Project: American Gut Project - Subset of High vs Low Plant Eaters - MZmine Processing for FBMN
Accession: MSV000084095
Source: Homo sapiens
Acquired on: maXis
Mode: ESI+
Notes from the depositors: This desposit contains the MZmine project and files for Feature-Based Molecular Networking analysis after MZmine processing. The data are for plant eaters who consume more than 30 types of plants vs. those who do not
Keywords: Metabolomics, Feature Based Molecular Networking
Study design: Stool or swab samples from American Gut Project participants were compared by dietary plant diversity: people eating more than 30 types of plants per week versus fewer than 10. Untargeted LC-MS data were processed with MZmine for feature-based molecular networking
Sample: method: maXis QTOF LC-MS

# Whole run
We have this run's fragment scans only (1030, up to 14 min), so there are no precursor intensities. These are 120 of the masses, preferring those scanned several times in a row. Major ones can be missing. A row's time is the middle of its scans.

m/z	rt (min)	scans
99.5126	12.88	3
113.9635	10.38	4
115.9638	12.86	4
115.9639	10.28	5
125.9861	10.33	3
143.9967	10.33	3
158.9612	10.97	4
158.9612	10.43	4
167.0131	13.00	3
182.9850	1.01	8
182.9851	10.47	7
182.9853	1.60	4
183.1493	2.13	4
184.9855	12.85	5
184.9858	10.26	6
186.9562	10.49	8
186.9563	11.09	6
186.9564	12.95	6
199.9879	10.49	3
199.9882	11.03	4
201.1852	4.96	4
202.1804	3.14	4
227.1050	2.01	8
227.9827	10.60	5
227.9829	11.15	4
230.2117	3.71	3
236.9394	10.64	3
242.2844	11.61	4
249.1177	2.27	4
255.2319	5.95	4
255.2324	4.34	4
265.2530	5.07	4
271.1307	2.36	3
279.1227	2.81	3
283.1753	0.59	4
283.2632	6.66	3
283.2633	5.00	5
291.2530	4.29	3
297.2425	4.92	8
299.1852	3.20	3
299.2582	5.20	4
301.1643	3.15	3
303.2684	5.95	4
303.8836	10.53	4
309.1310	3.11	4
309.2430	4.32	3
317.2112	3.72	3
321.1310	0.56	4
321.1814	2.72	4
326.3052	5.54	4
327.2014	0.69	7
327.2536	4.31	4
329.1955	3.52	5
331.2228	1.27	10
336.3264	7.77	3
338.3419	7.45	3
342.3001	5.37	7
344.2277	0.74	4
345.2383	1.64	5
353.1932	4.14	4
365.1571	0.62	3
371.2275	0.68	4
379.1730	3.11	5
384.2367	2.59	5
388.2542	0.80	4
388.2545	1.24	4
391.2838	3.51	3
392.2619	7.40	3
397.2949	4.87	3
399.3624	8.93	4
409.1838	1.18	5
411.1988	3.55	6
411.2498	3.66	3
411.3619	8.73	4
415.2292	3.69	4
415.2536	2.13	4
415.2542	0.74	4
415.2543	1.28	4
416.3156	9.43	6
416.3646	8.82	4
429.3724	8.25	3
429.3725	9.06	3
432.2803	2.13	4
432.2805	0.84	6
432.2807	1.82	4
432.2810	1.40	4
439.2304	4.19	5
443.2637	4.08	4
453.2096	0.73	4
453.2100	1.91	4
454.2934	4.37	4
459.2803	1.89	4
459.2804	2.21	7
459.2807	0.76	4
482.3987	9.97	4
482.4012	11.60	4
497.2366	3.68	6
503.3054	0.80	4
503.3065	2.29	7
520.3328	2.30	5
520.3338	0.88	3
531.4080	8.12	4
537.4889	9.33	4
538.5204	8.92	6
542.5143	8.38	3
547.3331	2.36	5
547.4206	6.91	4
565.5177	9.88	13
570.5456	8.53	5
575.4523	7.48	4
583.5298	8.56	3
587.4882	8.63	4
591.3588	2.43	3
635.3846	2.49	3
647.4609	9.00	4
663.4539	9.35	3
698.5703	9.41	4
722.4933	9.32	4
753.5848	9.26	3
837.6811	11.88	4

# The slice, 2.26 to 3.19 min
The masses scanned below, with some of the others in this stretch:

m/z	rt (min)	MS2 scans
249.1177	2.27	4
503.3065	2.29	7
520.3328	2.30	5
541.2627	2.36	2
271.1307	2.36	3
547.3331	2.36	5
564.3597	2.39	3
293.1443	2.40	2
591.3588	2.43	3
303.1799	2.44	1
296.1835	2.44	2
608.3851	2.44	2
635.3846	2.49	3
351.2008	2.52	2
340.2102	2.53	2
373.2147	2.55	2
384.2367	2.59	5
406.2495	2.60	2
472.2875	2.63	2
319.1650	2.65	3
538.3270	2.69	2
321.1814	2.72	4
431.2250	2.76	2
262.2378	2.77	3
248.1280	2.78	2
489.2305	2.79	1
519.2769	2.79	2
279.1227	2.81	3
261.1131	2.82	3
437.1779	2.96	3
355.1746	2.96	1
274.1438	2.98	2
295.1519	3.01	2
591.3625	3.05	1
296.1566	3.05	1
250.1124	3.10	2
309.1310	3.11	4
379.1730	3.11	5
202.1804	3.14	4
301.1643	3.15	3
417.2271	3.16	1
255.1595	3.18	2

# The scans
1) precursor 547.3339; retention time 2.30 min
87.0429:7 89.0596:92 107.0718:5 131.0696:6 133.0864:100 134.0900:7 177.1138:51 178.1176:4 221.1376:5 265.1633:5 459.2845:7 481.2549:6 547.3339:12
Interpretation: Likely dodecaethylene glycol, OCCOCCOCCOCCOCCOCCOCCOCCOCCOCCOCCOCCO (C24H50O13, [M+H]+). This scan alone may not settle the call.
Structure candidates for C24H50O13 [M+H]+, most likely first: dodecaethylene glycol, OCCOCCOCCOCCOCCOCCOCCOCCOCCOCCOCCOCCO: 73%; OCCOCCOCCOCCOCCOCCCCOCCOCCOCCOCCOCCOO: 4%; not listed: 23%

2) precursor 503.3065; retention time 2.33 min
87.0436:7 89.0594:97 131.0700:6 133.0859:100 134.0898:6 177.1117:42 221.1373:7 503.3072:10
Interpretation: C22H46O12, seen as [M+H]+. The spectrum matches undecaethylene glycol, O(CCOCCOCCOCCOCCO)CCOCCOCCOCCOCCOCCO (MSI level 2). (Organic oxygen compounds > Organooxygen compounds)

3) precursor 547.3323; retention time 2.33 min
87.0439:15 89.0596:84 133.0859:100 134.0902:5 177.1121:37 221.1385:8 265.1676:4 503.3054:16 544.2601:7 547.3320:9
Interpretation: Tentatively dodecaethylene glycol, OCCOCCOCCOCCOCCOCCOCCOCCOCCOCCOCCOCCO (C24H50O13, [M+H]+). Likely class: Organooxygen compounds.
Structure candidates for C24H50O13 [M+H]+, most likely first: dodecaethylene glycol, OCCOCCOCCOCCOCCOCCOCCOCCOCCOCCOCCOCCO: 68%; not listed: 32%

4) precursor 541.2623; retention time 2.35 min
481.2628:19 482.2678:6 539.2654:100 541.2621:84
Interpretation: Appears at about the same time as scan 2, and together they fit one molecule, C22H46O12, as [M+H]+ there and [M+K]+ here. That would make the ion C22H46KO12+.

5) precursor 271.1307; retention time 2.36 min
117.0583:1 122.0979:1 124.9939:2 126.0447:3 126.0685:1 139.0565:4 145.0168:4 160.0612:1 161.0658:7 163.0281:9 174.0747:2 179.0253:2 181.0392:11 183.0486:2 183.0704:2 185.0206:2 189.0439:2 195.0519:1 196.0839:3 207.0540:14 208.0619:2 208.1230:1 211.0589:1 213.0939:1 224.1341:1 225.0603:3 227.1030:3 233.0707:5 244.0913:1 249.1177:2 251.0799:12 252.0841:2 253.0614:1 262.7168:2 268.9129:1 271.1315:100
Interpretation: Not annotated.

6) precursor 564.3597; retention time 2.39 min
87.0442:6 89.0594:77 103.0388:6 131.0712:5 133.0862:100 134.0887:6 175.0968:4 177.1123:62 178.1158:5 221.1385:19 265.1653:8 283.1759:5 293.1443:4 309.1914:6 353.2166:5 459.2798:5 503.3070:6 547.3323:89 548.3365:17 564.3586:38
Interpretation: Comes out with scan 1, and together they fit one molecule, C24H50O13, as [M+H]+ there and [M+NH4]+ here. Formula C24H50O13, ion [M+NH4]+. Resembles dodecaethylene glycol (OCCOCCOCCOCCOCCOCCOCCOCCOCCOCCOCCOCCO) but not peak for peak; possibly an isomer. Belongs to Organic oxygen compounds / Organooxygen compounds.

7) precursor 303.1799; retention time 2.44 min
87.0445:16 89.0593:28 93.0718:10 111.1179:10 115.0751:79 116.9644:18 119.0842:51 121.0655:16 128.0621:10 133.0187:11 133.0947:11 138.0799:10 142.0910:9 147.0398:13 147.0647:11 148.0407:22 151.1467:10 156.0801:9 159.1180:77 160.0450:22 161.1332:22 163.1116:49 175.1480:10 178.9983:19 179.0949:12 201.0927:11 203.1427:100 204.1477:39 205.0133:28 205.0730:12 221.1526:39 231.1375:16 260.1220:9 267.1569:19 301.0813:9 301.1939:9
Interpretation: Composition C15H27O6+; not identified further.

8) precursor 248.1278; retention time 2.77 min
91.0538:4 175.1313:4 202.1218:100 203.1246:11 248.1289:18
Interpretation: Likely formula C14H17NO3 ([M+H]+, ion C14H18NO3+). Likely class: Carboxylic acids and derivatives.

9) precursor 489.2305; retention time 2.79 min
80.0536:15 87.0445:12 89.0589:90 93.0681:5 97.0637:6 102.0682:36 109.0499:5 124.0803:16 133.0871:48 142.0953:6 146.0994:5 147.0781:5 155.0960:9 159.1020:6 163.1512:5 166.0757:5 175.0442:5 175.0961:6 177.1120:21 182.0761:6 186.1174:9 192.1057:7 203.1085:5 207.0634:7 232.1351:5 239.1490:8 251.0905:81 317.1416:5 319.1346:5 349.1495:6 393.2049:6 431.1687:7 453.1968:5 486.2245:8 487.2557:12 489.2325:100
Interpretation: Low-mass fragments fit 159.1020 C8H15O3+, 89.0589 C4H9O2+, 87.0445 C4H7O2+. Commonly read as 89.0589 (polyethylene glycol unit), though other structures fit.

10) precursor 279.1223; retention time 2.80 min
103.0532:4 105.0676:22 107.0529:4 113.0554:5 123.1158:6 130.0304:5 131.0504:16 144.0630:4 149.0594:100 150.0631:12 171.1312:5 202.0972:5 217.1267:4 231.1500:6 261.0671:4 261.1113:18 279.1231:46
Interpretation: Composition C15H19O5+; not identified further.

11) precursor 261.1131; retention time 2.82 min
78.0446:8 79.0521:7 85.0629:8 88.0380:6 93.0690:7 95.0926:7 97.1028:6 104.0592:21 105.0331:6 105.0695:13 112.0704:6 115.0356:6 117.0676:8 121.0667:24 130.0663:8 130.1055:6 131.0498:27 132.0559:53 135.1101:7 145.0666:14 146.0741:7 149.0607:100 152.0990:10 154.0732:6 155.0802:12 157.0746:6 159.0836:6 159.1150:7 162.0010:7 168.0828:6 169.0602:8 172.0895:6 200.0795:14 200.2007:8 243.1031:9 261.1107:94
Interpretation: Tentative composition C15H17O4+. Another ion of the same compound would help confirm this.

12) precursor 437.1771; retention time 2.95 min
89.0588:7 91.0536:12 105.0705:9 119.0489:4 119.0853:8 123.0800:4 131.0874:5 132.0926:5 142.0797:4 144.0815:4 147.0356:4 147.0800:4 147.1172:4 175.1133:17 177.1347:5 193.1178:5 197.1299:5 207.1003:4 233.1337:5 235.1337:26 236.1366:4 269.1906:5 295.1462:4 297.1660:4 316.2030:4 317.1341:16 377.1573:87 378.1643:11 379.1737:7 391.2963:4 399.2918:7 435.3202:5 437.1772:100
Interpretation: Likely formula C20H30O9 ([M+Na]+, ion C20H30NaO9+). Likely class: Carboxylic acids and derivatives.
Structure candidates for C20H30O9 [M+Na]+, most likely first: C=C(CCOC(C)=O)CC1CC(OC(C)=O)C(OC(C)=O)C(CCOC(C)=O)O1: 11%; CC(=O)OC(C)CC(CC(CC1CC2CC(CC(=O)O2)O1)OC(C)=O)OC(C)=O (in silico): 9%; CC(=O)OC(C)CC(CC(CC1CC(OC(C)=O)C=CO1)OC(C)=O)OC(C)=O (in silico): 5%; C=CC(CC(COC(C)=O)OC(C)=O)OC(C=C)CC(COC(C)=O)OC(C)=O: 4%; not listed: 71%

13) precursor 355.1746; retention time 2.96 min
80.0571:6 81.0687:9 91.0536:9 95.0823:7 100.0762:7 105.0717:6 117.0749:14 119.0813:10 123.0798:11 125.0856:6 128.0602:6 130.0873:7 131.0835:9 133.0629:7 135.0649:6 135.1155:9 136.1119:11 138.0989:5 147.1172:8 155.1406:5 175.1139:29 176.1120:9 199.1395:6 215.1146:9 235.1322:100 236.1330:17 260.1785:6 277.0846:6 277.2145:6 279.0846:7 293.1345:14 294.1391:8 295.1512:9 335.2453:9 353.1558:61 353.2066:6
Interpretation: Composition C18H27O7+; not identified further. This scan alone may not settle the call.

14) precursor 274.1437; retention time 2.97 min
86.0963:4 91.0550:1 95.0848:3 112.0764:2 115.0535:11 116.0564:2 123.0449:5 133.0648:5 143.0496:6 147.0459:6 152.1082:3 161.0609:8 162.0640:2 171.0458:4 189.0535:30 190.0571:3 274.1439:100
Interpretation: Likely formula C16H19NO3 ([M+H]+, ion C16H20NO3+). This scan alone may not settle the call.
Structure candidates for C16H19NO3 [M+H]+, most likely first: O=C(C=CC=Cc1ccc(O)c(O)c1)N1CCCCC1: 18%; not listed: 82%

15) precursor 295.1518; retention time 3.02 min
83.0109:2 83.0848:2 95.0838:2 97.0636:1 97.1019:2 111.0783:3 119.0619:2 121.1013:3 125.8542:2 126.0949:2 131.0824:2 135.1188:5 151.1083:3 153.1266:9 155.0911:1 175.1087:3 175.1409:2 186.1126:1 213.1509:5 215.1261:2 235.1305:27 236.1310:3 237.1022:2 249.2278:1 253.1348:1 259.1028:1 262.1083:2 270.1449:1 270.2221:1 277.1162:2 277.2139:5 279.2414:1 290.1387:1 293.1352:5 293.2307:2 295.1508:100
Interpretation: Composition C14H24NaO5+; not identified further.

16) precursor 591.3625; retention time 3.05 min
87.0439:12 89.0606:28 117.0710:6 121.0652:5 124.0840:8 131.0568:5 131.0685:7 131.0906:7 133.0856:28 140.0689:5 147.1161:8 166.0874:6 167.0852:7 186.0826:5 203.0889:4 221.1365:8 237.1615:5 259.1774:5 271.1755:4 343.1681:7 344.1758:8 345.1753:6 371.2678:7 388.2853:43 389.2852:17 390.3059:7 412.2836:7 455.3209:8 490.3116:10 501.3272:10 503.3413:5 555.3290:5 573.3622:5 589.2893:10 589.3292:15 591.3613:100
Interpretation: Low-mass fragments fit 147.1161 C11H15+, 121.0652 C8H9O+, 87.0439 C4H7O2+.

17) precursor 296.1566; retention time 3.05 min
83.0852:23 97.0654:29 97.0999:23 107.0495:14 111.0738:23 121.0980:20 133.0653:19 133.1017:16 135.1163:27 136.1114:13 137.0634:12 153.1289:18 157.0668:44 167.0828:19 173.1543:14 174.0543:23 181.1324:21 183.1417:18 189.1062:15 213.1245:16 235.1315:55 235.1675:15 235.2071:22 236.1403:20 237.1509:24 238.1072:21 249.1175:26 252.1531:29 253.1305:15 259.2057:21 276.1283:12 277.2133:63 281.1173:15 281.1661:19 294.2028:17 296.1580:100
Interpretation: Low-mass fragments fit 136.1114 C9H14N+, 83.0852 C6H11+.

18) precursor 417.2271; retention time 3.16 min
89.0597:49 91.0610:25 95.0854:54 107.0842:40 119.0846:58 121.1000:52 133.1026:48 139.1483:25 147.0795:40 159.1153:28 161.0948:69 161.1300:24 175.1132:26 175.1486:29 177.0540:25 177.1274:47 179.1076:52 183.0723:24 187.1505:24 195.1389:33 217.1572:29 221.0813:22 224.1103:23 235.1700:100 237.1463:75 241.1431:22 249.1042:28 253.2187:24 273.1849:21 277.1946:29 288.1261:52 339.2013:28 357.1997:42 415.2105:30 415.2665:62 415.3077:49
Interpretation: Tentative composition C24H33O6+.

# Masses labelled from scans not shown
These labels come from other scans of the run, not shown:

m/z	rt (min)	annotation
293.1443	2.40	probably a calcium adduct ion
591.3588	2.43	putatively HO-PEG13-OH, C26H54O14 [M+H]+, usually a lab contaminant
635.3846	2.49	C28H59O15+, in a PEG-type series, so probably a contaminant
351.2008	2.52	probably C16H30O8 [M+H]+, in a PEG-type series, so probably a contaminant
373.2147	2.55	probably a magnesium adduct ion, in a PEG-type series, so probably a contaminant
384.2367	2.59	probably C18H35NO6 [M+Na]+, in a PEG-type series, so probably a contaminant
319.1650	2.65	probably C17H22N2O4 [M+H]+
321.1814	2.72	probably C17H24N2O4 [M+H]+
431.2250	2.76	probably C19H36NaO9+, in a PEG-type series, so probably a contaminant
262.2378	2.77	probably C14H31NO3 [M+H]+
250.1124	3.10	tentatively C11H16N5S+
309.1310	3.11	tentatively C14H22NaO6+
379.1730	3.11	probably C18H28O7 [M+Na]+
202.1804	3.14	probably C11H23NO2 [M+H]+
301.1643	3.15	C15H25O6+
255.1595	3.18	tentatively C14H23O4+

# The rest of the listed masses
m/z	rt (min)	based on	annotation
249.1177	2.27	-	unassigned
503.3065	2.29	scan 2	putatively undecaethylene glycol, C22H46O12 [M+H]+, usually a lab contaminant
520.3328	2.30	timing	probably [M+NH4]+ of the molecule that gives 503.3065 (putatively undecaethylene glycol), usually a lab contaminant
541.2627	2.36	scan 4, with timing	probably [M+K]+ of the molecule that gives 503.3065 (putatively undecaethylene glycol), usually a lab contaminant
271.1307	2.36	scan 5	unassigned
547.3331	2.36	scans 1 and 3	likely dodecaethylene glycol, C24H50O13 [M+H]+, usually a lab contaminant
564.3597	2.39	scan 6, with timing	probably [M+NH4]+ of the molecule that gives 547.3331 (likely dodecaethylene glycol), usually a lab contaminant
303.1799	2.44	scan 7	probably C15H27O6+
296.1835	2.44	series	probably an ethoxylated polymer, in a series with steps of C2H4O
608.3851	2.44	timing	probably [M+NH4]+ of the molecule that gives 591.3588 (putatively HO-PEG13-OH), usually a lab contaminant
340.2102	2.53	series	probably an ethoxylated polymer, in a series with steps of C2H4O
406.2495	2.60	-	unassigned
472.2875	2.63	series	probably an ethoxylated polymer, in a series with steps of C2H4O
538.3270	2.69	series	probably an ethoxylated polymer, in a series with steps of C2H4O
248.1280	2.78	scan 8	probably C14H17NO3 [M+H]+
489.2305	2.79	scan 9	unassigned
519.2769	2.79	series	probably an ethoxylated polymer, in a series with steps of C2H4O
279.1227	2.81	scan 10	C15H19O5+
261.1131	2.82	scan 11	tentatively C15H17O4+
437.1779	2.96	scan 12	probably C20H30O9 [M+Na]+
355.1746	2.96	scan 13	probably C18H27O7+
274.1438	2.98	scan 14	probably C16H19NO3 [M+H]+
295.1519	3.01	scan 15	C14H24NaO5+
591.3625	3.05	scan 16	unassigned
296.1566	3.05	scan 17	unassigned
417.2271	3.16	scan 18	tentatively C24H33O6+

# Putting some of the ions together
- At 2.29 min, 3 masses probably come from one molecule, putatively undecaethylene glycol (C22H46O12), usually a lab contaminant: 503.3065 [M+H]+, 520.3328 [M+NH4]+ and 541.2627 [M+K]+.
- At 2.36 min, 2 masses probably come from one molecule, likely dodecaethylene glycol (C24H50O13), usually a lab contaminant: 547.3331 [M+H]+ and 564.3597 [M+NH4]+.
- At 2.43 min, 2 masses probably come from one molecule, putatively HO-PEG13-OH (C26H54O14), usually a lab contaminant: 591.3588 [M+H]+ and 608.3851 [M+NH4]+.